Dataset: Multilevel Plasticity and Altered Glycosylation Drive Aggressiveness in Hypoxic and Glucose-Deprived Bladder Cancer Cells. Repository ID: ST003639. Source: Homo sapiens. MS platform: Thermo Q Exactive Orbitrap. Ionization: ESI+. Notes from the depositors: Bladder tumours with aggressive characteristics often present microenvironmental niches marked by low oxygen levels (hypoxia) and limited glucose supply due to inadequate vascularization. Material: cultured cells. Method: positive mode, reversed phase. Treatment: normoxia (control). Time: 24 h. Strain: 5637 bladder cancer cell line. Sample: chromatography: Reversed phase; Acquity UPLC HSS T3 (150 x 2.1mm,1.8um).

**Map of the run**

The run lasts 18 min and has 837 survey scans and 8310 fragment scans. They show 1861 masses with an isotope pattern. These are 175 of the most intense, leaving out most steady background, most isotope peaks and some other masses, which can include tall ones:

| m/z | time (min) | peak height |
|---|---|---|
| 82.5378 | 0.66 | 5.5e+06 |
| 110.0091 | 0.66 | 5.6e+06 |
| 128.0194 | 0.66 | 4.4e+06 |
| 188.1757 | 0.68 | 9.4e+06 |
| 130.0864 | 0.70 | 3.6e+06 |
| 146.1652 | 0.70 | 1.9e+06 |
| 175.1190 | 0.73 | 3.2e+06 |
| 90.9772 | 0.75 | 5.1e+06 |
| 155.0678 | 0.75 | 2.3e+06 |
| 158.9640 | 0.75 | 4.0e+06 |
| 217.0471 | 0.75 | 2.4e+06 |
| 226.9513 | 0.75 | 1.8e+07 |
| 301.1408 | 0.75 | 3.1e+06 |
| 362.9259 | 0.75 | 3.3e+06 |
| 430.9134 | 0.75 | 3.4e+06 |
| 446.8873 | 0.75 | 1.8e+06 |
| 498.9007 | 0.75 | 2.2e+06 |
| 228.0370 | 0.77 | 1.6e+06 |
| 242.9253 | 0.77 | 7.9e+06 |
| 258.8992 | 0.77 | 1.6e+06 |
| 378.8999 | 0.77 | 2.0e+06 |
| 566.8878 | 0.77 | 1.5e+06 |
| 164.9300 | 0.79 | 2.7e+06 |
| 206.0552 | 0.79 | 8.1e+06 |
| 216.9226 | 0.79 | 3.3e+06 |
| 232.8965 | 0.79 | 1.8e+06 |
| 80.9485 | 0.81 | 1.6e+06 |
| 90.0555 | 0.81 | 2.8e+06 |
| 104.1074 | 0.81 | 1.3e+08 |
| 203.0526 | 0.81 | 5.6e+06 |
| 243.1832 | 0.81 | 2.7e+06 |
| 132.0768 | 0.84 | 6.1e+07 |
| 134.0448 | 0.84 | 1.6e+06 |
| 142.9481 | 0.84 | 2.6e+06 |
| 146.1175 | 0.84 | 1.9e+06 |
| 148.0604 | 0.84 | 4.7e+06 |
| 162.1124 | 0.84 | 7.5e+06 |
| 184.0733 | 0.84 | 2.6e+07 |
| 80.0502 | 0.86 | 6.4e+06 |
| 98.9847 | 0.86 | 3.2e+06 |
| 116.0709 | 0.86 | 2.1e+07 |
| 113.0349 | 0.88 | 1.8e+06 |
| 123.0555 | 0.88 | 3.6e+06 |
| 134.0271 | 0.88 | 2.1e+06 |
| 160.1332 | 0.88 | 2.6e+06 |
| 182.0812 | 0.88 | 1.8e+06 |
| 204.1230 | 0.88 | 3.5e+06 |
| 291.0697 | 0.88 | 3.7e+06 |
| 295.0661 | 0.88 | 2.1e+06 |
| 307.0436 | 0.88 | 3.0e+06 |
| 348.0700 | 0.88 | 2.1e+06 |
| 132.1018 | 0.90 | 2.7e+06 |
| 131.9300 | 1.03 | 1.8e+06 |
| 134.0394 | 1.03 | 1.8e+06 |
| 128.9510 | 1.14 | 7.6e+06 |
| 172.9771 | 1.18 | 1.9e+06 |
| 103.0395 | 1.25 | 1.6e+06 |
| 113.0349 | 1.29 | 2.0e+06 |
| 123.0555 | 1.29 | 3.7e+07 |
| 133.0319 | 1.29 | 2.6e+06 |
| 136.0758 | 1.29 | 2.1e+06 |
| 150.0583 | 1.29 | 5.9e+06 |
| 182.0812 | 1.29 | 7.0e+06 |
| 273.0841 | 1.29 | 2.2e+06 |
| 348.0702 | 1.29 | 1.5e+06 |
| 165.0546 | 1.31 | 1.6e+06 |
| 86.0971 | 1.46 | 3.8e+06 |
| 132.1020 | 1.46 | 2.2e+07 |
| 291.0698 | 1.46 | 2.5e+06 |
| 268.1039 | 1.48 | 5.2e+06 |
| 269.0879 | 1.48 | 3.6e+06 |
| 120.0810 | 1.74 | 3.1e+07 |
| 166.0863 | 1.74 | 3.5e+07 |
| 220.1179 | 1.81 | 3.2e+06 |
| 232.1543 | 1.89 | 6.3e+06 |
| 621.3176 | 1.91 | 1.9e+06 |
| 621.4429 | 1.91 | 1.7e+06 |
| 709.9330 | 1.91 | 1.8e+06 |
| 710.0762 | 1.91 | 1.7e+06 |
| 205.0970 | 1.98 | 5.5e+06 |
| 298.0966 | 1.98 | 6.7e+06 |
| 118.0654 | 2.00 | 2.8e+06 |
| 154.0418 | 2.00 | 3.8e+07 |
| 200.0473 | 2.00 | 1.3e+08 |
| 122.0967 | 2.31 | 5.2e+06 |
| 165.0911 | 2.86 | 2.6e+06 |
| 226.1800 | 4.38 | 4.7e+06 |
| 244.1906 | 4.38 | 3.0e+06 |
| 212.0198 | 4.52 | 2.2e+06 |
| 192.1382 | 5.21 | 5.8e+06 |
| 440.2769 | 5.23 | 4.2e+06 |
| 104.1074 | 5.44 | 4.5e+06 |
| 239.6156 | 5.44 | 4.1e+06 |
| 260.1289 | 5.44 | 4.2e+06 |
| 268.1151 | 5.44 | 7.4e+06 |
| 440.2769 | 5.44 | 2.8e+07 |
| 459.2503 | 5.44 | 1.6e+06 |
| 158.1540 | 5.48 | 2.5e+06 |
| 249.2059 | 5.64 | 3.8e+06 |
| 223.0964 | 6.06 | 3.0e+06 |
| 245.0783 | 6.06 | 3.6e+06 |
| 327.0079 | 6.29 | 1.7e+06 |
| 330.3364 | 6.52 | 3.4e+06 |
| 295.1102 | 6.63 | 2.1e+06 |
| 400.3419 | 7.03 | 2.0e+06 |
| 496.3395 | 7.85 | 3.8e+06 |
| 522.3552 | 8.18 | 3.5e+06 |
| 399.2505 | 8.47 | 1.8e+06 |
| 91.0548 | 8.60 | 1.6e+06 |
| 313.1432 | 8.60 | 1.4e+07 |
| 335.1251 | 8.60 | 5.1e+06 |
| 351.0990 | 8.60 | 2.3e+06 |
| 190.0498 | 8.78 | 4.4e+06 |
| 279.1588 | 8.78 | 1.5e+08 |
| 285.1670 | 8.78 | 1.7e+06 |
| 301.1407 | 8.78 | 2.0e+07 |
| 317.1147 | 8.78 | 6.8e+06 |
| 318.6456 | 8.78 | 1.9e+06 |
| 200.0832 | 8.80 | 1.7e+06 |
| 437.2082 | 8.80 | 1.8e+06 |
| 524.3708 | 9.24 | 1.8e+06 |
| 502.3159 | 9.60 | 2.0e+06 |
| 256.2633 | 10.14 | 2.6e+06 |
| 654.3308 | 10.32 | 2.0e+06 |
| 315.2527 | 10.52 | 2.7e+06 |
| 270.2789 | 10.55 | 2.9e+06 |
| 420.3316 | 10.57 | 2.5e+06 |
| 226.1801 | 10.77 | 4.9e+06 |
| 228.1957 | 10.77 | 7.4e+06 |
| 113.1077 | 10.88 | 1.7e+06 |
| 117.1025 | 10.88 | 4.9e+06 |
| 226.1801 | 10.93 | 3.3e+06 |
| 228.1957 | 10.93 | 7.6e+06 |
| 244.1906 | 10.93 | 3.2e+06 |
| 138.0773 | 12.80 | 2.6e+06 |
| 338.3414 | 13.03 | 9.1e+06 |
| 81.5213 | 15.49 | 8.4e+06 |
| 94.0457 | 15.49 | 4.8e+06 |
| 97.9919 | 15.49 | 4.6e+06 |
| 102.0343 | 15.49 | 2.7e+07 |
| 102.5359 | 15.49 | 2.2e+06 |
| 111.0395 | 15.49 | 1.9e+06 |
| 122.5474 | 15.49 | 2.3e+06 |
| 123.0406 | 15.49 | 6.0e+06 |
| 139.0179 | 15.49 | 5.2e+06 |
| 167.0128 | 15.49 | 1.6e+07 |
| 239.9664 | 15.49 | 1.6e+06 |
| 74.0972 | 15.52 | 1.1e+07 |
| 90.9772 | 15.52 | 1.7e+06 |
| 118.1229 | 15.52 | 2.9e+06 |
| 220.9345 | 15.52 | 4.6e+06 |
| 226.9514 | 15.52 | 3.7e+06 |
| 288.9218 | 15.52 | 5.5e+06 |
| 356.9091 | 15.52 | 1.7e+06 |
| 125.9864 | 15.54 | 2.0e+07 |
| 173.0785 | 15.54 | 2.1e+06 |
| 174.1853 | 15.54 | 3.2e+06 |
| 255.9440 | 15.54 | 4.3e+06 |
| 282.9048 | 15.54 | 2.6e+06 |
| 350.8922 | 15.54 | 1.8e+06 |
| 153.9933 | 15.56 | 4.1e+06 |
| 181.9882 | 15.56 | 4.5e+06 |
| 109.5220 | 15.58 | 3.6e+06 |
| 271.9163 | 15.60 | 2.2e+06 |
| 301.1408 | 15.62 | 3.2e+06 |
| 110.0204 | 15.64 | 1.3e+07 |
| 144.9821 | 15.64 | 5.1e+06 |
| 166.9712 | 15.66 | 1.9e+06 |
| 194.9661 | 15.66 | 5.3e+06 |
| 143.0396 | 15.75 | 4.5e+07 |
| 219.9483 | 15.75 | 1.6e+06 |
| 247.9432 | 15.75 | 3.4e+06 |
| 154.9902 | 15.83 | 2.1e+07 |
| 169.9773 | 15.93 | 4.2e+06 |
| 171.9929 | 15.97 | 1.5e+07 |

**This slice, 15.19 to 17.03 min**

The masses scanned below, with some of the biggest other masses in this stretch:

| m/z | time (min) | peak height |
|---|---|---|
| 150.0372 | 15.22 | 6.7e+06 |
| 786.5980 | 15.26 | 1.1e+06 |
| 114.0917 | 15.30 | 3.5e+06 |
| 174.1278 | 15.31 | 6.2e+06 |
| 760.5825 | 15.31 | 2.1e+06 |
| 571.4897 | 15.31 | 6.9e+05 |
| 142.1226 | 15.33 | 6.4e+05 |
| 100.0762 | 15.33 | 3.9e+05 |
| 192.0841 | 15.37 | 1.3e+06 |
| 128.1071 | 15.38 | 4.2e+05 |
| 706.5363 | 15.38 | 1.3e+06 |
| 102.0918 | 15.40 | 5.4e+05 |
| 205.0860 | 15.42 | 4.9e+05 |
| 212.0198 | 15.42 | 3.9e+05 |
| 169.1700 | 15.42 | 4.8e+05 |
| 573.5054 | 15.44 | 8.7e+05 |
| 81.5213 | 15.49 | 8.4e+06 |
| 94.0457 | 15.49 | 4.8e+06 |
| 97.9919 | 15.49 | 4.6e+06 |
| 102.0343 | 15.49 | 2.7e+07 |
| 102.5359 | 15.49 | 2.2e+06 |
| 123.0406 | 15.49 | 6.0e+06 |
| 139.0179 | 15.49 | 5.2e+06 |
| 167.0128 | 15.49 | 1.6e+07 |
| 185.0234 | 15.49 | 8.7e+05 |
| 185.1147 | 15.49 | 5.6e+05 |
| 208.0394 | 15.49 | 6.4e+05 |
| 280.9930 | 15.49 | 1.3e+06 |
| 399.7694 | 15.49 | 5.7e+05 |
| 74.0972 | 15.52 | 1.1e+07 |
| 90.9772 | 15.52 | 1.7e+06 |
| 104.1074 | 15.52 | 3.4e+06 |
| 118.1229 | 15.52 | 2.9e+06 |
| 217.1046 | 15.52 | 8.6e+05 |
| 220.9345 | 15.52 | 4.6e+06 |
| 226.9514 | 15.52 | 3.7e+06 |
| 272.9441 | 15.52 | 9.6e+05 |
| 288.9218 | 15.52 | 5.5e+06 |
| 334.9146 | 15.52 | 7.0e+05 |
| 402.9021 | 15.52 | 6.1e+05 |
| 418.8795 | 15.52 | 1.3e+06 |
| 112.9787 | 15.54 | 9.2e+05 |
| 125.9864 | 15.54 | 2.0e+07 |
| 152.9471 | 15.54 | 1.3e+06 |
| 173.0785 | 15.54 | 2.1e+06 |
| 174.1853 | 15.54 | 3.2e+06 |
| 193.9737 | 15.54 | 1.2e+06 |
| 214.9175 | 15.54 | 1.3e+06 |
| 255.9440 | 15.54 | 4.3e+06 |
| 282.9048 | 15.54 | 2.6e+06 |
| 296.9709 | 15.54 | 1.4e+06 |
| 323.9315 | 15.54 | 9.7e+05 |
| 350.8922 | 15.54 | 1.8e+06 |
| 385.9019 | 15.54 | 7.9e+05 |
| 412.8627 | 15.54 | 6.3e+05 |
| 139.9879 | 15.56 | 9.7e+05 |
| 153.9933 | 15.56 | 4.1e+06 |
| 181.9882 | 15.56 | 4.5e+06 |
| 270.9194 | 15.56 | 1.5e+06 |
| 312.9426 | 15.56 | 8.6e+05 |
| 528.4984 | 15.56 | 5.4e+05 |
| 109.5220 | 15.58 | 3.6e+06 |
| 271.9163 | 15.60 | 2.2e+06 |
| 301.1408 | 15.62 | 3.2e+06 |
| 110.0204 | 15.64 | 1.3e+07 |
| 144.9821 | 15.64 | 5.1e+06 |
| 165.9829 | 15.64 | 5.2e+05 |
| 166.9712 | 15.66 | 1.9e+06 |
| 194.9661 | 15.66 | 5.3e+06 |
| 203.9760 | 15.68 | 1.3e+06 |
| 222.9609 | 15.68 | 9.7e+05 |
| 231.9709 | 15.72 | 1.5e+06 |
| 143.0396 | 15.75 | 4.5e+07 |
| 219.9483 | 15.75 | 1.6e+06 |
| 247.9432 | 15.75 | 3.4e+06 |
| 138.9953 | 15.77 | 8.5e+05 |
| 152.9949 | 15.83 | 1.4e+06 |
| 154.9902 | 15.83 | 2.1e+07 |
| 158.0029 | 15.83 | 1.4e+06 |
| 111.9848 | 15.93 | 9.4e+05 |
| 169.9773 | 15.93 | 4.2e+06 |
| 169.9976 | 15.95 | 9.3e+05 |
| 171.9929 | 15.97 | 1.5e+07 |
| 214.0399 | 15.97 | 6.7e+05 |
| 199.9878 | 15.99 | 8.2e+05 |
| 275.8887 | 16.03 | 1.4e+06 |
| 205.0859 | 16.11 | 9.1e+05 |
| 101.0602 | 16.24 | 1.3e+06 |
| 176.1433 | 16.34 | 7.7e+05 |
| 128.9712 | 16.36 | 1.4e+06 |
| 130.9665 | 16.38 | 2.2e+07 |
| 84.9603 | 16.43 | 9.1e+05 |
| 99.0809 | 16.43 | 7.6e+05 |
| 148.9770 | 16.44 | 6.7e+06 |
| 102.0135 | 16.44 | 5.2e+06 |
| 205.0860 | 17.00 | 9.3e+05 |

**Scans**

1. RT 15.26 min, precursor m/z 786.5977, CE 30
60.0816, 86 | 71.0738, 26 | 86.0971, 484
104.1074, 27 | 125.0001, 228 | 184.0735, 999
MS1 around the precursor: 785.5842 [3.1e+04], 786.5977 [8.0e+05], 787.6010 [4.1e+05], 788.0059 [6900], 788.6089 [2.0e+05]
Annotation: Lipid: PC 36:2 (C44H84NO8P, [M+H]+). Sum composition; the individual chains are not resolved.
Peak assignments:
184.0735 C5H15NO4P+
125.0001 C2H6O4P+
86.0971 C5H12N+
60.0816 C3H10N+

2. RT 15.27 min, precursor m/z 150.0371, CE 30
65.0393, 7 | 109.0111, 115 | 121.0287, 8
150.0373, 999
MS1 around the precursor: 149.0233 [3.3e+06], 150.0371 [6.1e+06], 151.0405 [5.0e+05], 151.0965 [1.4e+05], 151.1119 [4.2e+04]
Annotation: The ion is C8H8NS+. (p = 1.00). Class: Benzothiazoles.
Peak assignments:
150.0373 precursor
109.0111 C6H5S+ (C2H3N lost)
65.0393 C5H5+ (C3H3NS lost)

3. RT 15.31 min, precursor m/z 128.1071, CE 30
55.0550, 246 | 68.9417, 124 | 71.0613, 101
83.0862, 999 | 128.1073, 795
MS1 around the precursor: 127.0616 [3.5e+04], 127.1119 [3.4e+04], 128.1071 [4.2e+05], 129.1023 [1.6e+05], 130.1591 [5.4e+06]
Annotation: The ion is C7H14NO+. (p = 1.00).
Peak assignments:
128.1073 precursor
83.0862 C6H11+ (CH3NO lost)
55.0550 C4H7+ (C3H7NO lost)

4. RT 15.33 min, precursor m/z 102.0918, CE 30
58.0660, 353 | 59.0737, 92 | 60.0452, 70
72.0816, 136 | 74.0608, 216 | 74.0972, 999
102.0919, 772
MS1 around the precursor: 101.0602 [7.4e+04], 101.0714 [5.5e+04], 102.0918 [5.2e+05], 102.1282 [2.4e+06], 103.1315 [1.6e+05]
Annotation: The ion is C5H12NO+. (p = 0.94).
Peak assignments:
102.0919 precursor
74.0972 C4H12N+ (CO lost)
74.0608 C3H8NO+ (C2H4 lost)
72.0816 C4H10N+ (CH2O lost)
60.0452 C2H6NO+ (C3H6 lost)
58.0660 C3H8N+ (C2H4O lost)

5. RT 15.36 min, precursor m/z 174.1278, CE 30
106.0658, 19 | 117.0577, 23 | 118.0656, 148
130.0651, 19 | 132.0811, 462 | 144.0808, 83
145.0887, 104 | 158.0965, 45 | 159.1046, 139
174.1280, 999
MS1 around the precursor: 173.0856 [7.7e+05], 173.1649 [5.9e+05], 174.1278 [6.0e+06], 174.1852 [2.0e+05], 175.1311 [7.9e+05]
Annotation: Neutral formula C12H15N ([M+H]+); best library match 2,2,4-Trimethyl-1,2-dihydroquinoline, SMILES CC1=CC(C)(C)Nc2ccccc21.
Peak assignments:
174.1280 precursor
159.1046 C11H13N+•
158.0965 C11H12N+ (CH4 lost)
145.0887 C10H11N+•
144.0808 C10H10N+ (C2H6 lost)
132.0811 C9H10N+ (C3H6 lost)
118.0656 C8H8N+ (C4H8 lost)

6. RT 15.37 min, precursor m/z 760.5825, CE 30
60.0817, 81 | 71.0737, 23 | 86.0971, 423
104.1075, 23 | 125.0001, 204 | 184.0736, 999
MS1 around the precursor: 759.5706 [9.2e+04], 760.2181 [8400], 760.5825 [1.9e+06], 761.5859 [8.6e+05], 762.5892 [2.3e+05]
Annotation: Level 3: PC 34:1 | C42H82NO8P | [M+H]+.
Peak assignments:
184.0736 C5H15NO4P+
125.0001 C2H6O4P+
86.0971 C5H12N+
60.0817 C3H10N+

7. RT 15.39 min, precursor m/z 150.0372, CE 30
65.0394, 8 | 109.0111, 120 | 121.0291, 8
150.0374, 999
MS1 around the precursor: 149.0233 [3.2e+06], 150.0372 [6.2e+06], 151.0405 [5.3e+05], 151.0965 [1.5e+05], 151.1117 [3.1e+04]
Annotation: The ion is C8H8NS+. (p = 1.00).
Peak assignments:
150.0374 precursor
109.0111 C6H5S+ (C2H3N lost)
65.0394 C5H5+ (C3H3NS lost)

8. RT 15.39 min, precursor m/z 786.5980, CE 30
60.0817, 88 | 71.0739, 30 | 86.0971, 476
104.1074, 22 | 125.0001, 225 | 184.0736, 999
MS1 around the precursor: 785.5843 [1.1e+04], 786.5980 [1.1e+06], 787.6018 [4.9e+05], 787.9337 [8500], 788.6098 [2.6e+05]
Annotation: Lipid: PC 36:2 (C44H84NO8P, [M+H]+).
Peak assignments:
184.0736 C5H15NO4P+
125.0001 C2H6O4P+
86.0971 C5H12N+
60.0817 C3H10N+

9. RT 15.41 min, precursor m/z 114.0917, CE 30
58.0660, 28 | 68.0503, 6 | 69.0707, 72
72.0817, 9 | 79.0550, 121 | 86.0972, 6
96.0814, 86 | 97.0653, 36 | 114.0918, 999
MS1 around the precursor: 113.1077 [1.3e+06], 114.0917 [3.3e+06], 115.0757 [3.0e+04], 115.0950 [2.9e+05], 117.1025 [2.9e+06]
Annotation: The ion is C6H12NO+. (p = 1.00).
Peak assignments:
114.0918 precursor
97.0653 C6H9O+ (NH3 lost)
96.0814 C6H10N+ (H2O lost)
86.0972 C5H12N+ (CO lost)
79.0550 C6H7+ (H2O + NH3 lost)
72.0817 C4H10N+ (C2H2O lost)
69.0707 C5H9+ (CH3NO lost)
68.0503 C4H6N+ (C2H6O lost)
58.0660 C3H8N+ (C3H4O lost)

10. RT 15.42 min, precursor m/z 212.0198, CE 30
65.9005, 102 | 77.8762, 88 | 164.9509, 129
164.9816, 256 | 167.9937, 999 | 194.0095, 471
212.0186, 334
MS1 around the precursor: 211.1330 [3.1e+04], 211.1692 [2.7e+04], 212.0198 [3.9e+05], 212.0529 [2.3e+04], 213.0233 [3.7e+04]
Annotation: Likely formula C9H9NOS2 ([M+H]+, ion C9H10NOS2+). (p = 0.93). Class: Benzothiazoles.
Candidates for C9H9NOS2 [M+H]+, with the chance of each:
0.28 2-(1,3-benzothiazol-2-ylsulfanyl)ethanol, OCCSc1nc2ccccc2s1
0.07 1-(1,3-benzothiazol-2-ylsulfanyl)ethanol, CC(O)Sc1nc2ccccc2s1
0.04 3-(1-hydroxyethyl)-1,3-benzothiazole-2-thione, CC(O)n1c(=S)sc2ccccc21
0.61 none of these
Peak assignments:
212.0186 precursor
194.0095 C9H8NS2+ (H2O lost)
167.9937 C7H6NS2+ (C2H4O lost)

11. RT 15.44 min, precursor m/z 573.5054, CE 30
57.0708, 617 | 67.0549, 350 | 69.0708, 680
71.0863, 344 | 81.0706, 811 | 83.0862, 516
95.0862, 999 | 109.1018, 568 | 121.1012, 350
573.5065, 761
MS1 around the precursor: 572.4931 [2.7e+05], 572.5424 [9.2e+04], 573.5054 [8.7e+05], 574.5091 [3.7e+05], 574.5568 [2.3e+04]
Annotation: Small ions: 121.1012 C9H13+, 109.1018 C8H13+, 95.0862 C7H11+, 83.0862 C6H11+, 81.0706 C6H9+, 71.0863 C5H11+, 69.0708 C5H9+, 67.0549 C5H7+. Formula: undetermined. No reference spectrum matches.

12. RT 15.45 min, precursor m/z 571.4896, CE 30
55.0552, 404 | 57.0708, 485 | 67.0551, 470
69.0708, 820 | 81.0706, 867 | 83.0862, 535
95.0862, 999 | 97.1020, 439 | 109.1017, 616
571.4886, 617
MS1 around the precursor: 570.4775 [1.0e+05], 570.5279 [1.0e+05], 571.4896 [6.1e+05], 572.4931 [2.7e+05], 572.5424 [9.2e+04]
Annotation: Small ions: 109.1017 C8H13+, 97.1020 C7H13+, 95.0862 C7H11+, 83.0862 C6H11+, 81.0706 C6H9+, 69.0708 C5H9+, 67.0551 C5H7+. Formula: undetermined. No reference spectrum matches.

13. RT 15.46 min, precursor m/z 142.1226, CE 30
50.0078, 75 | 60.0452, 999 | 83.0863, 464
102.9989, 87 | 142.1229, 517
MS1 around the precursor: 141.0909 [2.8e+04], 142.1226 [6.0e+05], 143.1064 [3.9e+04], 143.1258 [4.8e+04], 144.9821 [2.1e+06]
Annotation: The ion is C8H16NO+. (p = 0.98).
Candidates for C8H15NO [M+H]+, with the chance of each:
0.47 N-Cyclohexylacetamide, CC(=O)NC1CCCCC1
0.53 none of these
Peak assignments:
142.1229 precursor
83.0863 C6H11+ (C2H5NO lost)
60.0452 C2H6NO+ (C6H10 lost)

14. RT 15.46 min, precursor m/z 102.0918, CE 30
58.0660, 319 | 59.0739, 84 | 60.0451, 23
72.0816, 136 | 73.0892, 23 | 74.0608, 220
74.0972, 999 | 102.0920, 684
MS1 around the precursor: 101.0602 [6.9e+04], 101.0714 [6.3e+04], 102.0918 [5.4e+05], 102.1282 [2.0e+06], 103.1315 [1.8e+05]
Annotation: The ion is C5H12NO+. (p = 0.94).
Peak assignments:
102.0920 precursor
74.0972 C4H12N+ (CO lost)
74.0608 C3H8NO+ (C2H4 lost)
72.0816 C4H10N+ (CH2O lost)
58.0660 C3H8N+ (C2H4O lost)

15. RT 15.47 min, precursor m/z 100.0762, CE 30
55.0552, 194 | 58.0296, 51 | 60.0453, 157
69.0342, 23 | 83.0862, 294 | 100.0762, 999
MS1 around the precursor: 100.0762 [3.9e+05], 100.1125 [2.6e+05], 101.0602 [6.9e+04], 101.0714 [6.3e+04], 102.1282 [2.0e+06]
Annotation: Best ion formula, uncertain: C5H10NO+. (p = 0.88).
Candidates for C5H9NO [M+H]+, with the chance of each:
0.10 alpha-Valerolactam, CCCC1NC1=O
0.90 none of these
Peak assignments:
100.0762 precursor
69.0342 C4H5O+ (CH5N lost)
60.0453 C2H6NO+ (C3H4 lost)
58.0296 C2H4NO+ (C3H6 lost)
55.0552 C4H7+ (CH3NO lost)

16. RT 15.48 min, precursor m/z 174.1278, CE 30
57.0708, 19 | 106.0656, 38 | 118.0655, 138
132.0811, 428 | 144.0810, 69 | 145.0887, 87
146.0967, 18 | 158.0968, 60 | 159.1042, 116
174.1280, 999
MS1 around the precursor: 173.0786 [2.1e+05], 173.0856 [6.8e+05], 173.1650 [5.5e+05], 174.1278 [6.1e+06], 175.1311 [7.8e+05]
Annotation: Level 2: 2,2,4-Trimethyl-1,2-dihydroquinoline | C12H15N | [M+H]+ | CC1=CC(C)(C)Nc2ccccc21.
Peak assignments:
174.1280 precursor
159.1042 C11H13N+•
158.0968 C11H12N+ (CH4 lost)
145.0887 C10H11N+•
144.0810 C10H10N+ (C2H6 lost)
132.0811 C9H10N+ (C3H6 lost)
118.0655 C8H8N+ (C4H8 lost)

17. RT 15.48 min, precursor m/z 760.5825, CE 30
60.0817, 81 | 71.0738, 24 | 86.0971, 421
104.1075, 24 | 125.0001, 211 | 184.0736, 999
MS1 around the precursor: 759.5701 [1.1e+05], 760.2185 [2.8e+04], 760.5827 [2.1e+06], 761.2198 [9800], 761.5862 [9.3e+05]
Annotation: Level 3: PC 34:1 | C42H82NO8P | [M+H]+. Sum composition; the individual chains are not resolved.
Peak assignments:
184.0736 C5H15NO4P+
125.0001 C2H6O4P+
86.0971 C5H12N+
60.0817 C3H10N+

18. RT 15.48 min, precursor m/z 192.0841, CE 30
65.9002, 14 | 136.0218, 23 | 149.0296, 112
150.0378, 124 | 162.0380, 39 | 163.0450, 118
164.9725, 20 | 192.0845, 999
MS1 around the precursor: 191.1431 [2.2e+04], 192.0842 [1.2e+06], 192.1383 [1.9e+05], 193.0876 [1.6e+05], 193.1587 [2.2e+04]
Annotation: The ion is C11H14NS+. (p = 0.99).
Peak assignments:
192.0845 precursor
163.0450 C9H9NS+•
162.0380 C9H8NS+ (C2H6 lost)
150.0378 C8H8NS+ (C3H6 lost)
149.0296 C8H7NS+•
136.0218 C7H6NS+ (C4H8 lost)

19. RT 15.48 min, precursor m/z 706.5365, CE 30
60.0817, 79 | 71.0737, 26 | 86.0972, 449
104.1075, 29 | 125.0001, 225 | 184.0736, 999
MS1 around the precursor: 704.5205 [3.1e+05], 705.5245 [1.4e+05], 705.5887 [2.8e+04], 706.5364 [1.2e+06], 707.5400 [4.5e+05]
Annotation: phosphatidylcholine; PC 30:0; C38H76NO8P; [M+H]+. Only the total of carbons and double bonds is known.
Peak assignments:
184.0736 C5H15NO4P+
125.0001 C2H6O4P+
86.0972 C5H12N+
60.0817 C3H10N+

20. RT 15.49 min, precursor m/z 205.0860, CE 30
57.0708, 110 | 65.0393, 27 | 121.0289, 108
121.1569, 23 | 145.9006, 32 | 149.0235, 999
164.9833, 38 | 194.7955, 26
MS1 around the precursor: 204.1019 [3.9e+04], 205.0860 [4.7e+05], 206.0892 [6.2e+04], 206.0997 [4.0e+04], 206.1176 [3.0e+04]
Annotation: [M+H-H2O]+ of C12H14O4; probably Monobutyl phthalate, CCCCOC(=O)c1ccccc1C(=O)O or a near isomer. (p = 0.86).
Candidates for C12H14O4 [M+H-H2O]+, with the chance of each:
0.41 Monobutyl phthalate, CCCCOC(=O)c1ccccc1C(=O)O
0.59 none of these
Peak assignments:
149.0235 C8H5O3+ (C4H8 lost)
121.0289 C7H5O2+ (C5H8O lost)
57.0708 C4H9+

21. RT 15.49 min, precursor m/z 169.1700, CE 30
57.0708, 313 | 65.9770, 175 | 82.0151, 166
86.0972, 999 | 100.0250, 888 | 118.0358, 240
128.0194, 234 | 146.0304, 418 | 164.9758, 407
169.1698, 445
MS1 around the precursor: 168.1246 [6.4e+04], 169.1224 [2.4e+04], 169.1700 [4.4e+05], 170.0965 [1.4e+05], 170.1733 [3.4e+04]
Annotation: Best ion formula, uncertain: C10H21N2+. This scan alone may not settle the call. Much of the strong signal is not assigned to this ion.

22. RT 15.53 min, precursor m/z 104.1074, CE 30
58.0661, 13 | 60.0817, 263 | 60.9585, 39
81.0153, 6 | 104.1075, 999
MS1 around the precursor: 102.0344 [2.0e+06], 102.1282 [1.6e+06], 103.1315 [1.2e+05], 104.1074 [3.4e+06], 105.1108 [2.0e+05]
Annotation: [M]+ of C5H14NO; probably Choline, C[N+](C)(C)CCO or a near isomer. (p = 0.83).
Candidates for C5H14NO [M]+, with the chance of each:
0.46 Choline, C[N+](C)(C)CCO
0.54 none of these
Peak assignments:
104.1075 precursor
60.0817 C3H10N+ (C2H4O lost)
58.0661 C3H8N+ (C2H6O lost)

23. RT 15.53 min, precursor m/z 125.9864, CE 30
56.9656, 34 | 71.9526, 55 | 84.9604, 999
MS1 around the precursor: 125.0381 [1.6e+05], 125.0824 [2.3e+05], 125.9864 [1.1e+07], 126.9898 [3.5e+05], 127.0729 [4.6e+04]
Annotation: Likely inorganic or metal-containing ion. (p = 0.65)

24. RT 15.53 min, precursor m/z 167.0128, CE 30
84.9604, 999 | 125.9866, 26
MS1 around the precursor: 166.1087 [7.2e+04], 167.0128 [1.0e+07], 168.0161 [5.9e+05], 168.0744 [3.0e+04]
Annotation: Likely inorganic or metal-containing ion. (p = 0.80)

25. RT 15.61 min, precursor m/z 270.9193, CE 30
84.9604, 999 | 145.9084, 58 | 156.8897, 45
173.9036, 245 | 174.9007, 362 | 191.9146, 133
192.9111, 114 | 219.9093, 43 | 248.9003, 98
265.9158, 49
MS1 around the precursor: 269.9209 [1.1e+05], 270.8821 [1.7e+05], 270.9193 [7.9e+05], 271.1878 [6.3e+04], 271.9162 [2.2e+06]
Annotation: Likely inorganic or metal-containing ion. (p = 0.80)

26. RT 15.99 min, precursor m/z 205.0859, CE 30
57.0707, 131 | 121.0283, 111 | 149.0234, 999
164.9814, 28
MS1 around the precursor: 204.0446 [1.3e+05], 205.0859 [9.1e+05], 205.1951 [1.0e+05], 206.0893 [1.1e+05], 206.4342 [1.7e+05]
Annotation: The ion is C12H13O3+. (p = 1.00).
Peak assignments:
149.0234 C8H5O3+ (C4H8 lost)
121.0283 C7H5O2+ (C5H8O lost)
57.0707 C4H9+

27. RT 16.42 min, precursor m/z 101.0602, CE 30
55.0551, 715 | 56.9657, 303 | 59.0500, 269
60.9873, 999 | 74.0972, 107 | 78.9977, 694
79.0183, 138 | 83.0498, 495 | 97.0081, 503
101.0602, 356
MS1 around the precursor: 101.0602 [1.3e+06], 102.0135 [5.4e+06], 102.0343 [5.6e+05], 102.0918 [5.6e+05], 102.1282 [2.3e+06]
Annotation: Likely formula C5H8O2 ([M+H]+, ion C5H9O2+). Much of the strong signal is not assigned to this ion.

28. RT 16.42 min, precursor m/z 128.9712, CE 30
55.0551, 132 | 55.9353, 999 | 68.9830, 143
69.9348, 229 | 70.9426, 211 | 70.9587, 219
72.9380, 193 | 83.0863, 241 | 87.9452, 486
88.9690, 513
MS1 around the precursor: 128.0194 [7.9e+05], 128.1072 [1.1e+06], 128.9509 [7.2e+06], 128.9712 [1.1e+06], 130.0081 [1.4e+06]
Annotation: Formula: undetermined. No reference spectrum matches. The spectrum may be mixed.

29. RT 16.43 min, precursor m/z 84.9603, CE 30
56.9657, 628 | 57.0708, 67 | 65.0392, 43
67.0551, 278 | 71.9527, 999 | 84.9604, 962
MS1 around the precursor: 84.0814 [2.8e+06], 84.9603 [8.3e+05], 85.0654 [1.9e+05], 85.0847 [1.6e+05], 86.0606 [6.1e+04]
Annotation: Likely inorganic or metal-containing ion. (p = 0.80)

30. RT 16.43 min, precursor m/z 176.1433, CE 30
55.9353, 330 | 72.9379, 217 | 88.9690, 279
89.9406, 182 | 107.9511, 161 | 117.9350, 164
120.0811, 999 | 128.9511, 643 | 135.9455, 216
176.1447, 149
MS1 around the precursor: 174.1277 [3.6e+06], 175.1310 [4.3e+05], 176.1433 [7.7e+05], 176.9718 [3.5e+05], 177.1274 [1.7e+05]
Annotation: Best ion formula, uncertain: C12H18N+. The call may need more than this one scan. Much of the strong signal is not assigned to this ion.

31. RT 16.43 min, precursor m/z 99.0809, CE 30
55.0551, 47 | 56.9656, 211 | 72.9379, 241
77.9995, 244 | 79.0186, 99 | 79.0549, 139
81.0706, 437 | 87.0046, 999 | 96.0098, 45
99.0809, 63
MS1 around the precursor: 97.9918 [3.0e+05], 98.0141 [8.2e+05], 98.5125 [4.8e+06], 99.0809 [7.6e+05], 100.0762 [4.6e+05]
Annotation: The ion is C6H11O+. Much of the strong signal is not assigned to this ion. The spectrum may be mixed.

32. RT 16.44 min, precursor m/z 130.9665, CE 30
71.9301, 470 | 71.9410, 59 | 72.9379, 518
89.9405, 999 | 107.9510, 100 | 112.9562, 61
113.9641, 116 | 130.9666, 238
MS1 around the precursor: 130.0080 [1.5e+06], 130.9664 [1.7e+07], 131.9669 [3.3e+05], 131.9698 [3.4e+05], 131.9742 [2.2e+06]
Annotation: Likely inorganic or metal-containing ion. (p = 0.80)

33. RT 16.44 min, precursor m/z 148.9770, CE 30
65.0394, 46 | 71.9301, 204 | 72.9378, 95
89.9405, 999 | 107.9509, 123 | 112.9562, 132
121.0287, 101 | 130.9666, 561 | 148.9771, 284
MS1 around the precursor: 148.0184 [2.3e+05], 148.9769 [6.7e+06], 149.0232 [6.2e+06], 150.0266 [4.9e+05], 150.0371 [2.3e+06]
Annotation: Likely inorganic or metal-containing ion. (p = 0.80) The spectrum may be mixed.

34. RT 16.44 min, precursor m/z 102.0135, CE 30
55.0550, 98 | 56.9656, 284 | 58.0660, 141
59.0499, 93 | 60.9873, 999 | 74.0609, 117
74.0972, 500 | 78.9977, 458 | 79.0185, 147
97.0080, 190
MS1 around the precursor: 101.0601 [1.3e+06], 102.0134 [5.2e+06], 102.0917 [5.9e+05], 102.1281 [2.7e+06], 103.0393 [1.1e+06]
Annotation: Formula: undetermined. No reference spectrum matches.

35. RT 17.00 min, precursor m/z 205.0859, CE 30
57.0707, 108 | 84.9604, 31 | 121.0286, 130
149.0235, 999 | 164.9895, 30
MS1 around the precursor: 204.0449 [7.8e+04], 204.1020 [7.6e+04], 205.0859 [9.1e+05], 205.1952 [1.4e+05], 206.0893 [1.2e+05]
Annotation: The ion is C12H13O3+. (p = 1.00).
Peak assignments:
149.0235 C8H5O3+ (C4H8 lost)
121.0286 C7H5O2+ (C5H8O lost)
57.0707 C4H9+

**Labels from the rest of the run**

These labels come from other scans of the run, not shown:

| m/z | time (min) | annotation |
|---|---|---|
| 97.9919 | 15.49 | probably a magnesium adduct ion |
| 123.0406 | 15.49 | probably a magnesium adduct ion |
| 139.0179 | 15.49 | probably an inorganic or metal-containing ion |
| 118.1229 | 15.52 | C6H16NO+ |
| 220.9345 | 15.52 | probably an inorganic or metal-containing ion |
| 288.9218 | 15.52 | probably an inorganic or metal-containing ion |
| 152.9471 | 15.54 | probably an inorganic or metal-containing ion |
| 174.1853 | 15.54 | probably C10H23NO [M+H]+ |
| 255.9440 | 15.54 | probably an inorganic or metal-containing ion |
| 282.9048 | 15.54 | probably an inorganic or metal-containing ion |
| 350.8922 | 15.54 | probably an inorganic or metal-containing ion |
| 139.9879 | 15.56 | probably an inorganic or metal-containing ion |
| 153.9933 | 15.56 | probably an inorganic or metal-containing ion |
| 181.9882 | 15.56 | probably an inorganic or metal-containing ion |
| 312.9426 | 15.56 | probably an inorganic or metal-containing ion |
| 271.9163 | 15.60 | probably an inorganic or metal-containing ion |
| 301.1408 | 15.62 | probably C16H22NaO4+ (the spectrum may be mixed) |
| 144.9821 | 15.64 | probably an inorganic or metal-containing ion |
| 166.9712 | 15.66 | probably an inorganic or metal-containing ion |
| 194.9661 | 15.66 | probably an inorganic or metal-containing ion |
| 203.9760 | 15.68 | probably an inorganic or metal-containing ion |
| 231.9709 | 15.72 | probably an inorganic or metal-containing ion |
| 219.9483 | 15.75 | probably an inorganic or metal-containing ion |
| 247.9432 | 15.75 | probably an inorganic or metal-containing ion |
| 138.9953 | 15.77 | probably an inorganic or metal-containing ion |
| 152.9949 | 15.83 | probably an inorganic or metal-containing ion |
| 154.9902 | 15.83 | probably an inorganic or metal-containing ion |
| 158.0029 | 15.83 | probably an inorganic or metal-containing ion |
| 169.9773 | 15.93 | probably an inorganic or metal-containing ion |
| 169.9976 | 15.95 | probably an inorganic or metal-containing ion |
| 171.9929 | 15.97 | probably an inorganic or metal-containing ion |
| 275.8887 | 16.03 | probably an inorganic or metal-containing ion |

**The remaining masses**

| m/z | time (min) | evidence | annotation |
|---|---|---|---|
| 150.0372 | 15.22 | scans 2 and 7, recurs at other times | C8H8NS+ (perhaps background, or a peak's tail) |
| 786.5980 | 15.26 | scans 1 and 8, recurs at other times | PC 36:2, C44H84NO8P [M+H]+ (perhaps background, or a peak's tail) |
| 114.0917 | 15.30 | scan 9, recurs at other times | C6H12NO+ (perhaps background, or a peak's tail) |
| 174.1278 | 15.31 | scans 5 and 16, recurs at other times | putatively 2,2,4-Trimethyl-1,2-dihydroquinoline, C12H15N [M+H]+, usually a lab contaminant (perhaps background, or a peak's tail) |
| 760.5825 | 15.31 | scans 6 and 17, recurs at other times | PC 34:1, C42H82NO8P [M+H]+ (perhaps background, or a peak's tail) |
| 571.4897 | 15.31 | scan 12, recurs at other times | unknown (perhaps background, or a peak's tail) |
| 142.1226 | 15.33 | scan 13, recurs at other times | C8H16NO+ (perhaps background, or a peak's tail) |
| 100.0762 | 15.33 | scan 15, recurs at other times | tentatively C5H10NO+ (perhaps background, or a peak's tail) |
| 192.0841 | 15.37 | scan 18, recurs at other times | C11H14NS+ (perhaps background, or a peak's tail) |
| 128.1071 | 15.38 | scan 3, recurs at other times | C7H14NO+ (perhaps background, or a peak's tail) |
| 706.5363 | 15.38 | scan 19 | PC 30:0, C38H76NO8P [M+H]+ |
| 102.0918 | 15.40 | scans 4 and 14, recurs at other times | C5H12NO+ (perhaps background, or a peak's tail) |
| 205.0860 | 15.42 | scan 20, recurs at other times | likely Monobutyl phthalate or an isomer, C12H14O4 [M+H-H2O]+, usually a lab contaminant (perhaps background, or a peak's tail) |
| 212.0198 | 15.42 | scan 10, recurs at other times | probably C9H9NOS2 [M+H]+ (perhaps background, or a peak's tail) |
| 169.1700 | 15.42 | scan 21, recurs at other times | tentatively C10H21N2+ (the spectrum may be mixed) (perhaps background, or a peak's tail) |
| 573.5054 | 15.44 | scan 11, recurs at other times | unknown (perhaps background, or a peak's tail) |
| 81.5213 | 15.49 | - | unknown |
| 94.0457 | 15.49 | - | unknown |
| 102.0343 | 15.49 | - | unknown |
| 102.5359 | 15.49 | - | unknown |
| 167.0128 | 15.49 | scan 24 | probably an inorganic or metal-containing ion |
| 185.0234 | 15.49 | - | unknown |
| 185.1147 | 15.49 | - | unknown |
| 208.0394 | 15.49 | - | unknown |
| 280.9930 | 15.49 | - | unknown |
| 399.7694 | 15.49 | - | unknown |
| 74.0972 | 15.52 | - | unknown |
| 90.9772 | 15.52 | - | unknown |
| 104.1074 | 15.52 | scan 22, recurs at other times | likely Choline or an isomer, C5H14NO [M]+ (perhaps background, or a peak's tail) |
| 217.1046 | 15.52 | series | probably an ethoxylated polymer, one of a series with steps of C2H4O |
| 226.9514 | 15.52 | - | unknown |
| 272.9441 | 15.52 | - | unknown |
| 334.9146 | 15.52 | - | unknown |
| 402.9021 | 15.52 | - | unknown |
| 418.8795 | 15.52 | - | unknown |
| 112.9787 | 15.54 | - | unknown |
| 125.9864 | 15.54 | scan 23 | probably an inorganic or metal-containing ion |
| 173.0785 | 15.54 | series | probably an ethoxylated polymer, one of a series with steps of C2H4O |
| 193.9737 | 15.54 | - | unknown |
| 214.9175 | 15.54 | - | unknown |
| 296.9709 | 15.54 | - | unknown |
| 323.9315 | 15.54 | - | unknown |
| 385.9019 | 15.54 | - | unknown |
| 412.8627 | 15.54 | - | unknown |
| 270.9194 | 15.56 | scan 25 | probably an inorganic or metal-containing ion |
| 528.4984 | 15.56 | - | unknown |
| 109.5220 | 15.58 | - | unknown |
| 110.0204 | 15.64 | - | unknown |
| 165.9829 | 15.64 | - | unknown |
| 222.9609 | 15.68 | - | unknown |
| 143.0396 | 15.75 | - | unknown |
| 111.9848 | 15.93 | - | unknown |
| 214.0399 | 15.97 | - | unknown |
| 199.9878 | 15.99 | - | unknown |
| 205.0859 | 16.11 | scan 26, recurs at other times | C12H13O3+ (perhaps background, or a peak's tail) |
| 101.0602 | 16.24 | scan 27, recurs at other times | probably C5H8O2 [M+H]+ (the spectrum may be mixed) (perhaps background, or a peak's tail) |
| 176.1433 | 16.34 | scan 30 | tentatively C12H18N+ (the spectrum may be mixed) |
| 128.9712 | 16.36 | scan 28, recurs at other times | unknown (perhaps background, or a peak's tail) |
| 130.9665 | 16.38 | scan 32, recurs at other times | probably an inorganic or metal-containing ion (perhaps background, or a peak's tail) |
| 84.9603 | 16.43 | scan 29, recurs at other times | probably an inorganic or metal-containing ion (perhaps background, or a peak's tail) |
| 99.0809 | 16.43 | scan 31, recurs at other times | probably C6H11O+ (the spectrum may be mixed) (perhaps background, or a peak's tail) |
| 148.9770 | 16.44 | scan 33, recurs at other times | probably an inorganic or metal-containing ion (perhaps background, or a peak's tail) |
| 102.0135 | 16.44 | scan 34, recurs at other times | unknown (perhaps background, or a peak's tail) |
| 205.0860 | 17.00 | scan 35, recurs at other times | C12H13O3+ (perhaps background, or a peak's tail) |